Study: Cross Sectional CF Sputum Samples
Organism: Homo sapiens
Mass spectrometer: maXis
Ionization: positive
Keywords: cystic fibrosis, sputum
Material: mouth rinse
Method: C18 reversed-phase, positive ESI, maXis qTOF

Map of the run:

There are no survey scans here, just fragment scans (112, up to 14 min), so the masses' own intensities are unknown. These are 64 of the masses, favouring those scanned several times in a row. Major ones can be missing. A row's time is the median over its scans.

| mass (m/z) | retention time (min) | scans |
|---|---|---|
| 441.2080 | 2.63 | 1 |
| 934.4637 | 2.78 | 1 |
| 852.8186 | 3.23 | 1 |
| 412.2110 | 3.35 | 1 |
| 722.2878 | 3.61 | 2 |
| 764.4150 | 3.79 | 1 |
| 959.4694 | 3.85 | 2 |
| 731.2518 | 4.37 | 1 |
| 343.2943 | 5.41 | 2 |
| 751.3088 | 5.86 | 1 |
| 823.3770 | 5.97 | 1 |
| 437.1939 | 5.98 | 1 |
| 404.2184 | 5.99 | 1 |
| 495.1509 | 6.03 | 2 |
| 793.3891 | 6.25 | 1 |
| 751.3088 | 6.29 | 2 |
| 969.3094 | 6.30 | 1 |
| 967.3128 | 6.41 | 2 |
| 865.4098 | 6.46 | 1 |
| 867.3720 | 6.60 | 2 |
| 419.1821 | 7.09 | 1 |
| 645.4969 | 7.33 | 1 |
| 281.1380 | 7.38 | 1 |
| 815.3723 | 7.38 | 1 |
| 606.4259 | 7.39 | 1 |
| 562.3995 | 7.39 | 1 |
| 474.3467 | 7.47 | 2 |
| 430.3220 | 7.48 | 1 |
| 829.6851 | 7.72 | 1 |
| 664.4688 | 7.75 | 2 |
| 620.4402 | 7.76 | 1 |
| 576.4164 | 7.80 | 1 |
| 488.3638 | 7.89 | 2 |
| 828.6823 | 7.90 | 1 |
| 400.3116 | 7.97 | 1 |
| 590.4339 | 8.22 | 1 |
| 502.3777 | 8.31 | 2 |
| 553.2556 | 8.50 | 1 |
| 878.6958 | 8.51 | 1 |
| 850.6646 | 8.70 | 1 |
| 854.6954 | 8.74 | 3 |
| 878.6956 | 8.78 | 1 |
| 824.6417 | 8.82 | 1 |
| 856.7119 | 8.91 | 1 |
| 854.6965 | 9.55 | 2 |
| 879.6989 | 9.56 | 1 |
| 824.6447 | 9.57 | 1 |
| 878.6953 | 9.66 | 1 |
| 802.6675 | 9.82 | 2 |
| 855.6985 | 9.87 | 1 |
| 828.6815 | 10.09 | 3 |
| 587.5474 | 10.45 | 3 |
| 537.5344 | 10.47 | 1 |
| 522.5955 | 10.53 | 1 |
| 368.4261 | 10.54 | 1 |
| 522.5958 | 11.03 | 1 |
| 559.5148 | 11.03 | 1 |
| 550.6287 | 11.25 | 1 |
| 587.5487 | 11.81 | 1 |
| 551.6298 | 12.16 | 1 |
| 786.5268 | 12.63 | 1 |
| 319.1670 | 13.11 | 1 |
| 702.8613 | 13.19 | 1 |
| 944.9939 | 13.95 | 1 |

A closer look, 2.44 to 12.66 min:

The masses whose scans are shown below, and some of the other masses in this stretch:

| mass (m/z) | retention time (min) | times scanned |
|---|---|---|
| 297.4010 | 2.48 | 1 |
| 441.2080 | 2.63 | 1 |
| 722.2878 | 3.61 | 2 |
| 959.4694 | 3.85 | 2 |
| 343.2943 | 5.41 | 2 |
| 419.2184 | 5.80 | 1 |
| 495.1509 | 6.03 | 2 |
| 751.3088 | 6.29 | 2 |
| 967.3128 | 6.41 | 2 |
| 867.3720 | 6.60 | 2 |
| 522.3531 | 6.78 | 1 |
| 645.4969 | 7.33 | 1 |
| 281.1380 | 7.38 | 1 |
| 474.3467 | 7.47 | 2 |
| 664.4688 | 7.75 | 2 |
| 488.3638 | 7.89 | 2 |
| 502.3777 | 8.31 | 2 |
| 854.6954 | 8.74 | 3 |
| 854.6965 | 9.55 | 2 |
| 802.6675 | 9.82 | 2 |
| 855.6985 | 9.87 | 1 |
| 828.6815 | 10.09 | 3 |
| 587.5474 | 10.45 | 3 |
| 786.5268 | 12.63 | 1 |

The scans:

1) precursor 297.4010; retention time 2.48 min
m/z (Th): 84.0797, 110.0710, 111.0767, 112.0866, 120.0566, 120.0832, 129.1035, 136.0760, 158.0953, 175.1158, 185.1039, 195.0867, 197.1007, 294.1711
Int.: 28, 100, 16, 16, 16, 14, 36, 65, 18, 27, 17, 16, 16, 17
Low-mass fragments fit 84.0797 C5H10N+.

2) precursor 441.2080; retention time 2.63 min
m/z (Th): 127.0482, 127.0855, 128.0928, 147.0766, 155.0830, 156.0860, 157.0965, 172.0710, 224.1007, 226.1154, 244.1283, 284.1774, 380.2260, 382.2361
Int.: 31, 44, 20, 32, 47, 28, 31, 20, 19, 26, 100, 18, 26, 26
Low-mass fragments fit 172.0710 C6H10N3O3+.

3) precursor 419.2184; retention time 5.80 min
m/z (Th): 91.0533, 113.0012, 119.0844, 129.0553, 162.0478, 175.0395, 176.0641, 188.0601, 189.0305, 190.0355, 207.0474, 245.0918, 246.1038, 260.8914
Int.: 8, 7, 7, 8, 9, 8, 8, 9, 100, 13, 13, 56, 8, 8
Low-mass fragments fit 129.0553 C6H9O3+.

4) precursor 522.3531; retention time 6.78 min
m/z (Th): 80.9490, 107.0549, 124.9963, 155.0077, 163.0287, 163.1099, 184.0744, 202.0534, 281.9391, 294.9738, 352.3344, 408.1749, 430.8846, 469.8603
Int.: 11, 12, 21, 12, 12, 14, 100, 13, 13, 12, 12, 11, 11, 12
Tentative composition C26H53NO7P+.

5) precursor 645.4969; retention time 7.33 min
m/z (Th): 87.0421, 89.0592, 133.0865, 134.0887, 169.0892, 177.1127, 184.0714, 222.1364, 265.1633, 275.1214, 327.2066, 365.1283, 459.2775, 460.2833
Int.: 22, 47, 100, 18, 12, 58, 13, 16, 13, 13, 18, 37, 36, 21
Low-mass fragments fit 133.0865 C6H13O3+, 89.0592 C4H9O2+.

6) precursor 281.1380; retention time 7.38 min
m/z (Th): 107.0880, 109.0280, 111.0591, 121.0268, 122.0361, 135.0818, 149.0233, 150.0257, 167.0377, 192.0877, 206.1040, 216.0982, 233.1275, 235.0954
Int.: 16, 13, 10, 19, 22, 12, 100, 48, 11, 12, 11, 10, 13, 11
C15H21O5+; most likely C15H20O5 as [M+H]+. No structure assigned. Class: Benzene and substituted derivatives.
Peak formulas, by exact mass: 235.0954 = C13H15O4+ (C2H6O lost); 149.0233 = C8H5O3+ (C7H16O2 lost); 122.0361 = C7H6O2+•; 109.0280 = C6H5O2+ (C9H16O3 lost)

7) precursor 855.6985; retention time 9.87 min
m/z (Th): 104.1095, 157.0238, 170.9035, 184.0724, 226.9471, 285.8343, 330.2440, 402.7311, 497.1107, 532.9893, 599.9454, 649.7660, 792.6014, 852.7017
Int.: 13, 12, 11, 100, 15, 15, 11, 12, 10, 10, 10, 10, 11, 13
Tentative composition C50H97NO7P+. What was isolated is the M+1 isotope of that ion.

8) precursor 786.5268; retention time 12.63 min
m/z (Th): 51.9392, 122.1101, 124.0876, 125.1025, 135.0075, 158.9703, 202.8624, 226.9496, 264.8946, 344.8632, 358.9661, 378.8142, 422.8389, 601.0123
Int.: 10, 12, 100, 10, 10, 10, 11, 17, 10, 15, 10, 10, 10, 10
Tentative composition C42H77NO10P+.

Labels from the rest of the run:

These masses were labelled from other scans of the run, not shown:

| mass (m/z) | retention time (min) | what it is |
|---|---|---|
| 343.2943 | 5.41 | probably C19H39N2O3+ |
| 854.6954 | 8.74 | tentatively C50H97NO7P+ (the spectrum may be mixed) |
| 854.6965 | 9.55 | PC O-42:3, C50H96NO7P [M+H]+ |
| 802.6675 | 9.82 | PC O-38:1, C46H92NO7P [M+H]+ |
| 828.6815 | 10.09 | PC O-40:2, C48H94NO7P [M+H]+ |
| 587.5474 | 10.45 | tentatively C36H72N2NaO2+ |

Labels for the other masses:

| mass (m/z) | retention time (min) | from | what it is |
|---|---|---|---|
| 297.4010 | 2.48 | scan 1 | not assigned |
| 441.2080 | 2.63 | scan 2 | not assigned |
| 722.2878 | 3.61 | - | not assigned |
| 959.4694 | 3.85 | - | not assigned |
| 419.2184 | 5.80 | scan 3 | not assigned |
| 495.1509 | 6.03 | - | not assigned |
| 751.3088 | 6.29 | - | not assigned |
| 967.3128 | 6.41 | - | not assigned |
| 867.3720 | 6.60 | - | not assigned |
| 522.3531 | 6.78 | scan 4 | tentatively C26H53NO7P+ |
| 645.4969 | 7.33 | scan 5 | not assigned |
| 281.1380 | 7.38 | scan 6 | probably C15H20O5 [M+H]+ |
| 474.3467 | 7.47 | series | probably an ethoxylated polymer, one of a series 44.026 Da apart in neutral mass |
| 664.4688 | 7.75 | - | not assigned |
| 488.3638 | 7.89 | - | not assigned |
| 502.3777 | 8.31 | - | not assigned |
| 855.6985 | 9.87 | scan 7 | perhaps an isotope peak of C50H97NO7P+ |
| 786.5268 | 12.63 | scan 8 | tentatively C42H77NO10P+ |